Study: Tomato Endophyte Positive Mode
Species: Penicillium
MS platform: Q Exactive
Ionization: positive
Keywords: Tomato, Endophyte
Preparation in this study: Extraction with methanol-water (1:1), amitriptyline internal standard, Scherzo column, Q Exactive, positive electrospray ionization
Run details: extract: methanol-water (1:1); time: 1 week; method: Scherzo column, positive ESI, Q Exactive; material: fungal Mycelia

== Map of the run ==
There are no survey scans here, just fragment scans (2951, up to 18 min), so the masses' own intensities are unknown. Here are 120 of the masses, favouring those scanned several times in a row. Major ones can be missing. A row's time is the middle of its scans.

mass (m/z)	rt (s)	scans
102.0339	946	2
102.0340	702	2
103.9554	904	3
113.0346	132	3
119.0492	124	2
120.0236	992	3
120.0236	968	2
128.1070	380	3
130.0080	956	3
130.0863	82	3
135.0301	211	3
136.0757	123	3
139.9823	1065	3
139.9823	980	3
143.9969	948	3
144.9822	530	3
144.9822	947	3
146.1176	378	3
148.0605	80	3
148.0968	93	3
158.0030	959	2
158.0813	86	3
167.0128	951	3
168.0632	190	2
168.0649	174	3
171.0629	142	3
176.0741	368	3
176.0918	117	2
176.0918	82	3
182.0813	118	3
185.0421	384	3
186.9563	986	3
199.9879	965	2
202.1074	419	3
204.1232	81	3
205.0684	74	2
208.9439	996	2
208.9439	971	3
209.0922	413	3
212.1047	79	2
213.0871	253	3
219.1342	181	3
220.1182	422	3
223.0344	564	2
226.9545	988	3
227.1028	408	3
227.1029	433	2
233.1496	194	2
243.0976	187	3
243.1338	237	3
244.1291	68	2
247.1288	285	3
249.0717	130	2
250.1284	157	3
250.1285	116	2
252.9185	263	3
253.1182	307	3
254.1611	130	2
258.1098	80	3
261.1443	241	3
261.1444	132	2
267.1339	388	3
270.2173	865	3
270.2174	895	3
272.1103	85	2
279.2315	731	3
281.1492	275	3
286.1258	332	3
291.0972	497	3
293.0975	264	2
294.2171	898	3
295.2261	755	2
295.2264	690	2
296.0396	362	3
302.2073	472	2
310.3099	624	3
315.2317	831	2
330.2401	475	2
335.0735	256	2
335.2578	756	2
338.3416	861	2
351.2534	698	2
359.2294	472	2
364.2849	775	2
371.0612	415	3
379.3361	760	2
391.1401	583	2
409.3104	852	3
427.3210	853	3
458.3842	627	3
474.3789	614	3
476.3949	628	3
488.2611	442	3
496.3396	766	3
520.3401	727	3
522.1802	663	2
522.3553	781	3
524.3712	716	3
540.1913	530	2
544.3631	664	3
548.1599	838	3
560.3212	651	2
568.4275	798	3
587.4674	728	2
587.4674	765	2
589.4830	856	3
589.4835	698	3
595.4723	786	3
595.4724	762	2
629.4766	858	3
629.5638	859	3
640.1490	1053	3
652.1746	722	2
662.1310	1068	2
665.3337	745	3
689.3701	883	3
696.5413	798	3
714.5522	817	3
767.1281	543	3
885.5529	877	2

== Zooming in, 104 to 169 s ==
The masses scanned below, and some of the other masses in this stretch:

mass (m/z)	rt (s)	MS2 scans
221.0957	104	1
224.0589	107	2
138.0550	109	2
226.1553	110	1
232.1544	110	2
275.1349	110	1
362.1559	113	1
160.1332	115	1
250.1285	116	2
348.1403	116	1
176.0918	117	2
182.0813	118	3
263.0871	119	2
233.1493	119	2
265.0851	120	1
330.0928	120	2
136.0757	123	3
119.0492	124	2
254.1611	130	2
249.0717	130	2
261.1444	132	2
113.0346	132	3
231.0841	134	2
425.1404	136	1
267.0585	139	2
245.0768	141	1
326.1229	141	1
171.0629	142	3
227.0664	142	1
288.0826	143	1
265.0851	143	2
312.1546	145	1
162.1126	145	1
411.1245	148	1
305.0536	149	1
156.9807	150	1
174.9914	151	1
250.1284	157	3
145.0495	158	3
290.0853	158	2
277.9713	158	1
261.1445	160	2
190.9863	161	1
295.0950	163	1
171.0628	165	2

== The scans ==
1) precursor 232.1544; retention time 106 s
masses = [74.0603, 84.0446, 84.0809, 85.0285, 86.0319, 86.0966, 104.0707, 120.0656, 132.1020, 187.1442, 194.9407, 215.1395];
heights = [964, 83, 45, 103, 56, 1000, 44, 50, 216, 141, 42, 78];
Ion formula C11H22NO4+; adduct and structure open. Likely class: Carboxylic acids and derivatives.
Annotated peaks:
132.1020 C6H14NO2+ (loss of C5H8O2)
120.0656 C4H10NO3+ (loss of C7H12O)
104.0707 C4H10NO2+ (loss of C7H12O2)
86.0966 C5H12N+ (loss of C6H10O4)
85.0285 C4H5O2+ (loss of C7H17NO2)
84.0809 C5H10N+ (loss of C6H12O4)
84.0446 C4H6NO+ (loss of C7H16O3)
74.0603 C3H8NO+ (loss of C8H14O3)

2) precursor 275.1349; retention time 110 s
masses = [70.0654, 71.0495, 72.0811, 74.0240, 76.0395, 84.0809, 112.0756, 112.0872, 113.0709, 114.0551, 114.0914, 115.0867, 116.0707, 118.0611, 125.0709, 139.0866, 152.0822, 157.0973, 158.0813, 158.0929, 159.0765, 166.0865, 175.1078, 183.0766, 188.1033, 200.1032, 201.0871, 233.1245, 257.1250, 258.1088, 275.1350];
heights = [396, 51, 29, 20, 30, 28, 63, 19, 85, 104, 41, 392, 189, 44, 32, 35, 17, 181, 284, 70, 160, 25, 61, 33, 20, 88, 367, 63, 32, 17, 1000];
C10H19N4O5+; most likely C10H18N4O5 as [M+H]+. No structure assigned. Likely class: Carboxylic acids and derivatives.
Annotated peaks:
275.1350 precursor
258.1088 C10H16N3O5+ (loss of NH3)
257.1250 C10H17N4O4+ (loss of H2O)
233.1245 C8H17N4O4+ (loss of C2H2O)
201.0871 C8H13N2O4+ (loss of C2H6N2O)
200.1032 C8H14N3O3+ (loss of C2H5NO2)
188.1033 C7H14N3O3+ (loss of C3H5NO2)
183.0766 C8H11N2O3+ (loss of C2H8N2O2)
175.1078 C7H15N2O3+ (loss of C3H4N2O2)
166.0865 C9H12NO2+ (loss of CH7N3O3)
159.0765 C6H11N2O3+ (loss of C4H8N2O2)
158.0929 C6H12N3O2+ (loss of C4H7NO3)
158.0813 C7H12NO3+ (loss of C3H7N3O2)
157.0973 C7H13N2O2+ (loss of C3H6N2O3)
152.0822 C7H10N3O+ (loss of C3H9NO4)
139.0866 C7H11N2O+ (loss of C3H8N2O4)
125.0709 C6H9N2O+ (loss of C4H10N2O4)
118.0611 C3H8N3O2+ (loss of C7H11NO3)
116.0707 C5H10NO2+ (loss of C5H9N3O3)
115.0867 C5H11N2O+ (loss of C5H8N2O4)
114.0914 C6H12NO+ (loss of C4H7N3O4)
114.0551 C5H8NO2+ (loss of C5H11N3O3)
113.0709 C5H9N2O+ (loss of C5H10N2O4)
112.0872 C5H10N3+ (loss of C5H9NO5)
112.0756 C6H10NO+ (loss of C4H9N3O4)
84.0809 C5H10N+ (loss of C5H9N3O5)
76.0395 C2H6NO2+ (loss of C8H13N3O3)
74.0240 C2H4NO2+
72.0811 C4H10N+
71.0495 C4H7O+
70.0654 C4H8N+

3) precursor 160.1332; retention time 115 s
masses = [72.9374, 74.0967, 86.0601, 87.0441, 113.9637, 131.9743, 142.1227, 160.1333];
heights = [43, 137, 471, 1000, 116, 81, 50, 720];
Ion formula C8H18NO2+; adduct and structure open.
Annotated peaks:
160.1333 precursor
142.1227 C8H16NO+ (loss of H2O)
87.0441 C4H7O2+ (loss of C4H11N)
86.0601 C4H8NO+ (loss of C4H10O)
74.0967 C4H12N+ (loss of C4H6O2)

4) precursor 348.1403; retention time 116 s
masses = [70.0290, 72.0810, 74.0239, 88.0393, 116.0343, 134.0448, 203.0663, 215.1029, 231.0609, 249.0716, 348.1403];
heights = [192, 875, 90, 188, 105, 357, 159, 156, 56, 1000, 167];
C13H22N3O8+; most likely C13H21N3O8 as [M+H]+. No structure assigned.
Annotated peaks:
348.1403 precursor
249.0716 C8H13N2O7+ (loss of C5H9NO)
231.0609 C8H11N2O6+ (loss of C5H11NO2)
215.1029 C9H15N2O4+ (loss of C4H7NO4)
203.0663 C7H11N2O5+ (loss of C6H11NO3)
134.0448 C4H8NO4+
116.0343 C4H6NO3+
88.0393 C3H6NO2+
74.0239 C2H4NO2+
72.0810 C4H10N+
70.0290 C3H4NO+

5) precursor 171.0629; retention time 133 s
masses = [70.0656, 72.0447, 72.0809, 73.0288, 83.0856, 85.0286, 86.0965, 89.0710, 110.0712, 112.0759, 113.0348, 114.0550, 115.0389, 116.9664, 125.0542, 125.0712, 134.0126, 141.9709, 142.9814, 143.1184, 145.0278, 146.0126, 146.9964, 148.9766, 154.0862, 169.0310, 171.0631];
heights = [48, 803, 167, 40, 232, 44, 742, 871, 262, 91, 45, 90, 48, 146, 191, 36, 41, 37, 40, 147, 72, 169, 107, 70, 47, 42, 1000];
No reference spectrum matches. No confident formula. By mass alone: 115.0389 C5H7O3+, 114.0550 C5H8NO2+, 113.0348 C4H5N2O2+, 110.0712 C5H8N3+, 89.0710 C3H9N2O+.

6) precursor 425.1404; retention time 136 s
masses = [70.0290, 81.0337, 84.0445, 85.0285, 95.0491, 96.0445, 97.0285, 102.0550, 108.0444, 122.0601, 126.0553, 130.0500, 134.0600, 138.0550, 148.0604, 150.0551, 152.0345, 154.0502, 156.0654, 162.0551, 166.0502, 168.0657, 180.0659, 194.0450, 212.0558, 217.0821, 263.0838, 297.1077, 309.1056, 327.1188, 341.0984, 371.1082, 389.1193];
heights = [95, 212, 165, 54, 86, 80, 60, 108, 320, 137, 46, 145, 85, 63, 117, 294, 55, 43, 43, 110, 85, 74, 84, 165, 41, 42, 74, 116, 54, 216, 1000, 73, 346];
Best ion formula, uncertain: C15H25N2O12+.
Annotated peaks:
389.1193 C15H21N2O10+ (loss of 2 H2O)
371.1082 C15H19N2O9+ (loss of 3 H2O)
341.0984 C14H17N2O8+
327.1188 C14H19N2O7+
297.1077 C13H17N2O6+
217.0821 C8H13N2O5+
212.0558 C9H10NO5+
194.0450 C9H8NO4+
180.0659 C9H10NO3+
168.0657 C8H10NO3+
166.0502 C8H8NO3+
162.0551 C9H8NO2+
156.0654 C7H10NO3+
154.0502 C7H8NO3+
152.0345 C7H6NO3+
150.0551 C8H8NO2+
148.0604 C5H10NO4+
138.0550 C7H8NO2+
134.0600 C8H8NO+
130.0500 C5H8NO3+
126.0553 C6H8NO2+
122.0601 C7H8NO+
108.0444 C6H6NO+
102.0550 C4H8NO2+
97.0285 C5H5O2+
96.0445 C5H6NO+
95.0491 C6H7O+
85.0285 C4H5O2+
84.0445 C4H6NO+
81.0337 C5H5O+
70.0290 C3H4NO+

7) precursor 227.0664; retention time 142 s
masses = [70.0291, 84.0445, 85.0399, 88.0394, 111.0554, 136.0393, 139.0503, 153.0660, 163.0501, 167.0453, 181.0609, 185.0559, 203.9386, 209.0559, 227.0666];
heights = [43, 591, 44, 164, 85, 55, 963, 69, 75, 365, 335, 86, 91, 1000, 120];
Ion formula C9H11N2O5+; adduct and structure open.
Annotated peaks:
227.0666 precursor
209.0559 C9H9N2O4+ (loss of H2O)
185.0559 C7H9N2O4+ (loss of C2H2O)
181.0609 C8H9N2O3+ (loss of CH2O2)
167.0453 C7H7N2O3+ (loss of C2H4O2)
163.0501 C8H7N2O2+ (loss of CH2O2 + H2O)
153.0660 C7H9N2O2+ (loss of C2H2O3)
139.0503 C6H7N2O2+ (loss of C3H4O3)
136.0393 C7H6NO2+ (loss of C2H5NO3)
111.0554 C5H7N2O+ (loss of C4H4O4)
88.0394 C3H6NO2+ (loss of C6H5NO3)
85.0399 C3H5N2O+ (loss of C6H6O4)
84.0445 C4H6NO+ (loss of C5H5NO4)
70.0291 C3H4NO+ (loss of C6H7NO4)

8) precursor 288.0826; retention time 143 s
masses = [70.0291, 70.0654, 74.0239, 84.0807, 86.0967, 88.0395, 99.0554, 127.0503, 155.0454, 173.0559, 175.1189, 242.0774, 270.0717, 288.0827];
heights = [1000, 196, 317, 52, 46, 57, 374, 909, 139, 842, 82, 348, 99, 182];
Ion formula C10H14N3O7+; adduct and structure open.
Annotated peaks:
288.0827 precursor
270.0717 C10H12N3O6+ (loss of H2O)
242.0774 C9H12N3O5+ (loss of CH2O2)
173.0559 C6H9N2O4+ (loss of C4H5NO3)
155.0454 C6H7N2O3+ (loss of C4H7NO4)
127.0503 C5H7N2O2+ (loss of C5H7NO5)
99.0554 C4H7N2O+ (loss of C6H7NO6)
88.0395 C3H6NO2+
84.0807 C5H10N+
74.0239 C2H4NO2+
70.0654 C4H8N+
70.0291 C3H4NO+

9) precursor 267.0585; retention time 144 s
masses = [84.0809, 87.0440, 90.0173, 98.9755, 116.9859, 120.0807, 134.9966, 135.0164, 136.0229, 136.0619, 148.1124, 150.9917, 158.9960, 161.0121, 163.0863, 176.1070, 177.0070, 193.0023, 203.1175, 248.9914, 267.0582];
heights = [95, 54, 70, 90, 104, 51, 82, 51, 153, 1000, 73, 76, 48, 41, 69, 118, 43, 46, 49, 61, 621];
Ion formula C9H12N2NaO6+; adduct and structure open. Another ion of the same compound would help confirm this.

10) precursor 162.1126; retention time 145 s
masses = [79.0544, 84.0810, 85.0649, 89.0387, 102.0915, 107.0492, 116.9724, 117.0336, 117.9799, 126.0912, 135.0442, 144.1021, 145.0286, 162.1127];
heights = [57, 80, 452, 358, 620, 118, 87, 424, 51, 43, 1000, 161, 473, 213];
Best ion formula, uncertain: C7H16NO3+. Some main peaks are unassigned, so the spectrum may be mixed.

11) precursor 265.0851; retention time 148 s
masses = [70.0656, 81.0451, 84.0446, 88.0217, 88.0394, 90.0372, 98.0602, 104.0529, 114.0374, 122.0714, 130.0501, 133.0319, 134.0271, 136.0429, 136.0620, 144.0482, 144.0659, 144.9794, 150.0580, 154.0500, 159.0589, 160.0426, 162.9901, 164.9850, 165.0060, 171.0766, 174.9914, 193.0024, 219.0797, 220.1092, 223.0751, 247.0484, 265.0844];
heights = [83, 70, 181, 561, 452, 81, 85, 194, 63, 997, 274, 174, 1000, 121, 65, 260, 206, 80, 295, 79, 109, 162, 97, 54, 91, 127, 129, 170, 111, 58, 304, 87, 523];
C9H17N2O5S+; most likely C9H16N2O5S as [M+H]+. No structure assigned. Likely class: Carboxylic acids and derivatives.
Annotated peaks:
265.0844 precursor
223.0751 C7H15N2O4S+ (loss of C2H2O)
219.0797 C8H15N2O3S+ (loss of CH2O2)
171.0766 C7H11N2O3+ (loss of C2H6O2S)
164.9850 C4H5O5S+ (loss of C5H12N2)
160.0426 C6H10NO2S+ (loss of C3H7NO3)
159.0589 C6H11N2OS+ (loss of C3H6O4)
154.0500 C7H8NO3+
150.0580 C5H12NO2S+ (loss of C4H5NO3)
144.0659 C6H10NO3+ (loss of C3H7NO2S)
144.0482 C6H10NOS+ (loss of C3H7NO4)
136.0429 C4H10NO2S+ (loss of C5H7NO3)
134.0271 C4H8NO2S+ (loss of C5H9NO3)
133.0319 C5H9O2S+ (loss of C4H8N2O3)
130.0501 C5H8NO3+ (loss of C4H9NO2S)
114.0374 C5H8NS+ (loss of C4H9NO5)
104.0529 C4H10NS+ (loss of C5H7NO5)
98.0602 C5H8NO+ (loss of C4H9NO4S)
90.0372 C3H8NS+ (loss of C6H9NO5)
88.0394 C3H6NO2+ (loss of C6H11NO3S)
88.0217 C3H6NS+ (loss of C6H11NO5)
84.0446 C4H6NO+ (loss of C5H11NO4S)
81.0451 C4H5N2+ (loss of C5H12O5S)
70.0656 C4H8N+ (loss of C5H9NO5S)

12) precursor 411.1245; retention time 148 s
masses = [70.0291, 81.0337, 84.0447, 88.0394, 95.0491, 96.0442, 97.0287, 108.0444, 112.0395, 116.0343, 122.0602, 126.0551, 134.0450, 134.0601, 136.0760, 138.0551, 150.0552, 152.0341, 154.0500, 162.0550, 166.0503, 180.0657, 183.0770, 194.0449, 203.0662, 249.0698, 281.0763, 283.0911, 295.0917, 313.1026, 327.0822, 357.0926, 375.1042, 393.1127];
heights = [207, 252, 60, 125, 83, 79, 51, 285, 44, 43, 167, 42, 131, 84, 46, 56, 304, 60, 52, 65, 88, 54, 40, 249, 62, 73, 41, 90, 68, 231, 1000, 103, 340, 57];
C14H23N2O12+; most likely C14H22N2O12 as [M+H]+. No structure assigned.
Annotated peaks:
375.1042 C14H19N2O10+ (loss of 2 H2O)
357.0926 C14H17N2O9+ (loss of 3 H2O)
327.0822 C13H15N2O8+
313.1026 C13H17N2O7+
295.0917 C13H15N2O6+
281.0763 C12H13N2O6+
203.0662 C7H11N2O5+
194.0449 C9H8NO4+
183.0770 C8H11N2O3+
180.0657 C9H10NO3+
166.0503 C8H8NO3+
162.0550 C9H8NO2+
154.0500 C7H8NO3+
152.0341 C7H6NO3+
150.0552 C8H8NO2+
138.0551 C7H8NO2+
136.0760 C8H10NO+
134.0601 C8H8NO+
134.0450 C4H8NO4+
126.0551 C6H8NO2+
122.0602 C7H8NO+
116.0343 C4H6NO3+
112.0395 C5H6NO2+
108.0444 C6H6NO+
97.0287 C5H5O2+
96.0442 C5H6NO+
95.0491 C6H7O+
88.0394 C3H6NO2+
84.0447 C4H6NO+
81.0337 C5H5O+
70.0291 C3H4NO+

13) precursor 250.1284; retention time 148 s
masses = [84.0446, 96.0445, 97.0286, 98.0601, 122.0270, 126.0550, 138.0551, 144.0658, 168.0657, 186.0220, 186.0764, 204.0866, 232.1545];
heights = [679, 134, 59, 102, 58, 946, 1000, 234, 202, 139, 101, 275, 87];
C10H20NO6+; most likely C10H19NO6 as [M+H]+. No structure assigned. Likely class: Organooxygen compounds.
Structure candidates for C10H19NO6 [M+H]+, most likely first:
CCOC1OC(CO)C(O)C(O)C1NC(C)=O 0.54
not listed 0.46
Annotated peaks:
204.0866 C8H14NO5+ (loss of C2H6O)
186.0764 C8H12NO4+
168.0657 C8H10NO3+
144.0658 C6H10NO3+ (loss of C4H10O3)
138.0551 C7H8NO2+
126.0550 C6H8NO2+
98.0601 C5H8NO+ (loss of C5H12O5)
97.0286 C5H5O2+
96.0445 C5H6NO+
84.0446 C4H6NO+ (loss of C6H14O5)

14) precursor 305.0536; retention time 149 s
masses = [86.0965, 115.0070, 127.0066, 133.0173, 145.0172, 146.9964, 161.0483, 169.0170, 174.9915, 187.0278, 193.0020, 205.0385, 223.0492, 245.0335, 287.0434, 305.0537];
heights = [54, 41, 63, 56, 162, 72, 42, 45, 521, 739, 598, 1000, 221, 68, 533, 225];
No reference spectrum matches. No confident formula. Mass differences fit H2O to 287.0434. By mass alone: 86.0965 C5H12N+.

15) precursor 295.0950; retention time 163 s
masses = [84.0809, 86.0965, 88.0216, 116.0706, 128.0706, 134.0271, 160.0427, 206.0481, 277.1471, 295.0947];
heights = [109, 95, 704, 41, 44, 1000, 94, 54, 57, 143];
Formula C10H18N2O6S ([M+H]+), rings plus double bonds: 3. No structure assigned.
Annotated peaks:
295.0947 precursor
206.0481 C7H12NO4S+ (loss of C3H7NO2)
160.0427 C6H10NO2S+ (loss of C4H9NO4)
134.0271 C4H8NO2S+ (loss of C6H11NO4)
128.0706 C6H10NO2+ (loss of C4H9NO4S)
116.0706 C5H10NO2+ (loss of C5H9NO4S)
88.0216 C3H6NS+
86.0965 C5H12N+
84.0809 C5H10N+

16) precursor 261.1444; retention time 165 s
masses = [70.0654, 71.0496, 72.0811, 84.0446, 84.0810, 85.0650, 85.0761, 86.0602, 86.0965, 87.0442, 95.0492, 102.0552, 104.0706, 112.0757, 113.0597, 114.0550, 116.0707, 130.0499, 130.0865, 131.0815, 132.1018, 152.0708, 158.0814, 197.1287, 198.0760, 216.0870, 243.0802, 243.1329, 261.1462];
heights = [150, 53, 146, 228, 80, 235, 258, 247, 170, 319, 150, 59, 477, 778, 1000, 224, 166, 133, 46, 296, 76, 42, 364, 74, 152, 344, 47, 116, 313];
C11H21N2O5+; most likely C11H20N2O5 as [M+H]+. No structure assigned. Likely class: Carboxylic acids and derivatives.
Annotated peaks:
261.1462 precursor
216.0870 C9H14NO5+ (loss of C2H7N)
198.0760 C9H12NO4+
197.1287 C10H17N2O2+ (loss of CH2O2 + H2O)
158.0814 C7H12NO3+ (loss of C4H9NO2)
152.0708 C8H10NO2+
132.1018 C6H14NO2+ (loss of C5H7NO3)
131.0815 C5H11N2O2+ (loss of C6H10O3)
130.0865 C6H12NO2+ (loss of C5H9NO3)
130.0499 C5H8NO3+ (loss of C6H13NO2)
116.0707 C5H10NO2+ (loss of C6H11NO3)
114.0550 C5H8NO2+ (loss of C6H13NO3)
113.0597 C6H9O2+ (loss of C5H12N2O3)
112.0757 C6H10NO+ (loss of C5H11NO4)
104.0706 C4H10NO2+ (loss of C7H11NO3)
102.0552 C4H8NO2+ (loss of C7H13NO3)
95.0492 C6H7O+ (loss of C5H14N2O4)
87.0442 C4H7O2+ (loss of C7H14N2O3)
86.0965 C5H12N+ (loss of C6H9NO5)
86.0602 C4H8NO+ (loss of C7H13NO4)
85.0761 C4H9N2+ (loss of C7H12O5)
85.0650 C5H9O+ (loss of C6H12N2O4)
84.0810 C5H10N+ (loss of C6H11NO5)
84.0446 C4H6NO+ (loss of C7H15NO4)
72.0811 C4H10N+ (loss of C7H11NO5)
71.0496 C4H7O+ (loss of C7H14N2O4)
70.0654 C4H8N+ (loss of C7H13NO5)

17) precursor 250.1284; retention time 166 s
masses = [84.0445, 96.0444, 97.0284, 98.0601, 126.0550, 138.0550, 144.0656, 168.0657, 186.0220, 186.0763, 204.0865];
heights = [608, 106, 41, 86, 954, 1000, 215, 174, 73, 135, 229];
C10H20NO6+; most likely C10H19NO6 as [M+H]+. No structure assigned. Likely class: Organooxygen compounds.
Structure candidates for C10H19NO6 [M+H]+, most likely first:
CCOC1OC(CO)C(O)C(O)C1NC(C)=O 0.55
not listed 0.45
Annotated peaks:
204.0865 C8H14NO5+ (loss of C2H6O)
186.0763 C8H12NO4+
168.0657 C8H10NO3+
144.0656 C6H10NO3+ (loss of C4H10O3)
138.0550 C7H8NO2+
126.0550 C6H8NO2+
98.0601 C5H8NO+ (loss of C5H12O5)
97.0284 C5H5O2+
96.0444 C5H6NO+
84.0445 C4H6NO+ (loss of C6H14O5)

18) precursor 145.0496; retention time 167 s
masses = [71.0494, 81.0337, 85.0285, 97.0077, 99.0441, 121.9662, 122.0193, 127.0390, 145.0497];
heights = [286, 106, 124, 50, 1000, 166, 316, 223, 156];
Ion formula C6H9O4+; adduct and structure open.
Annotated peaks:
145.0497 precursor
127.0390 C6H7O3+ (loss of H2O)
99.0441 C5H7O2+ (loss of CH2O2)
85.0285 C4H5O2+ (loss of C2H4O2)
81.0337 C5H5O+ (loss of CH2O2 + H2O)
71.0494 C4H7O+ (loss of C2H2O3)

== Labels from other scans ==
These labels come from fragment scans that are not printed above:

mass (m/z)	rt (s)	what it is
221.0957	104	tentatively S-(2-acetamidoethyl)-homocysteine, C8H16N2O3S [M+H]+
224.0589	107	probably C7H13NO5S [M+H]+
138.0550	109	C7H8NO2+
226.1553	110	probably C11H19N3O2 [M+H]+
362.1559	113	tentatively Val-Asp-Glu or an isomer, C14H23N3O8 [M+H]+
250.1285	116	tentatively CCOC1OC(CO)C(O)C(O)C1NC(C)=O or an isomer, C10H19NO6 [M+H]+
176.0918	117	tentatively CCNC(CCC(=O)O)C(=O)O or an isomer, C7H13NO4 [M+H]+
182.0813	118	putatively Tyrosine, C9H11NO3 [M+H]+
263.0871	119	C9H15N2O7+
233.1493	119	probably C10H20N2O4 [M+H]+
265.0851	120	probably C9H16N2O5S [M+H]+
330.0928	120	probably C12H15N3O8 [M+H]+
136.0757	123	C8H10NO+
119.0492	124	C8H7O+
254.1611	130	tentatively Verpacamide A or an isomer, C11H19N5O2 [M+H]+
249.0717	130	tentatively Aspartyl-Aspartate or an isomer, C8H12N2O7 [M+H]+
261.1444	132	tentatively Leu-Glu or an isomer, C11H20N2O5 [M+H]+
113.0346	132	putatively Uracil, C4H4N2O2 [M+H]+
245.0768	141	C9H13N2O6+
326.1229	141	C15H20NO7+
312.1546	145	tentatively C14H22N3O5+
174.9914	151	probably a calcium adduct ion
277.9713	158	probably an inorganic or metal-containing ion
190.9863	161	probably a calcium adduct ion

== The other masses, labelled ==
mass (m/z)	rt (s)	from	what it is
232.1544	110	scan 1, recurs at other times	C11H22NO4+ (perhaps background, or a peak's tail)
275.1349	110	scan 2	probably C10H18N4O5 [M+H]+
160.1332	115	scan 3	C8H18NO2+
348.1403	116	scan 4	probably C13H21N3O8 [M+H]+
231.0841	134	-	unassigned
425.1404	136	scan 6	tentatively C15H25N2O12+
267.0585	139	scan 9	probably C9H12N2NaO6+
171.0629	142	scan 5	unassigned
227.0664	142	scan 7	C9H11N2O5+
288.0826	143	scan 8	C10H14N3O7+
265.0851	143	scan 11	probably C9H16N2O5S [M+H]+
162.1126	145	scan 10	tentatively C7H16NO3+ (the spectrum may be mixed)
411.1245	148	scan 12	probably C14H22N2O12 [M+H]+
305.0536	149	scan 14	unassigned
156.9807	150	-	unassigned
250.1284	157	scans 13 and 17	probably C10H19NO6 [M+H]+
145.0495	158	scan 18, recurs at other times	C6H9O4+ (perhaps background, or a peak's tail)
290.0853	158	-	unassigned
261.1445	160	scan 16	probably C11H20N2O5 [M+H]+
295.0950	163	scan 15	probably C10H18N2O6S [M+H]+
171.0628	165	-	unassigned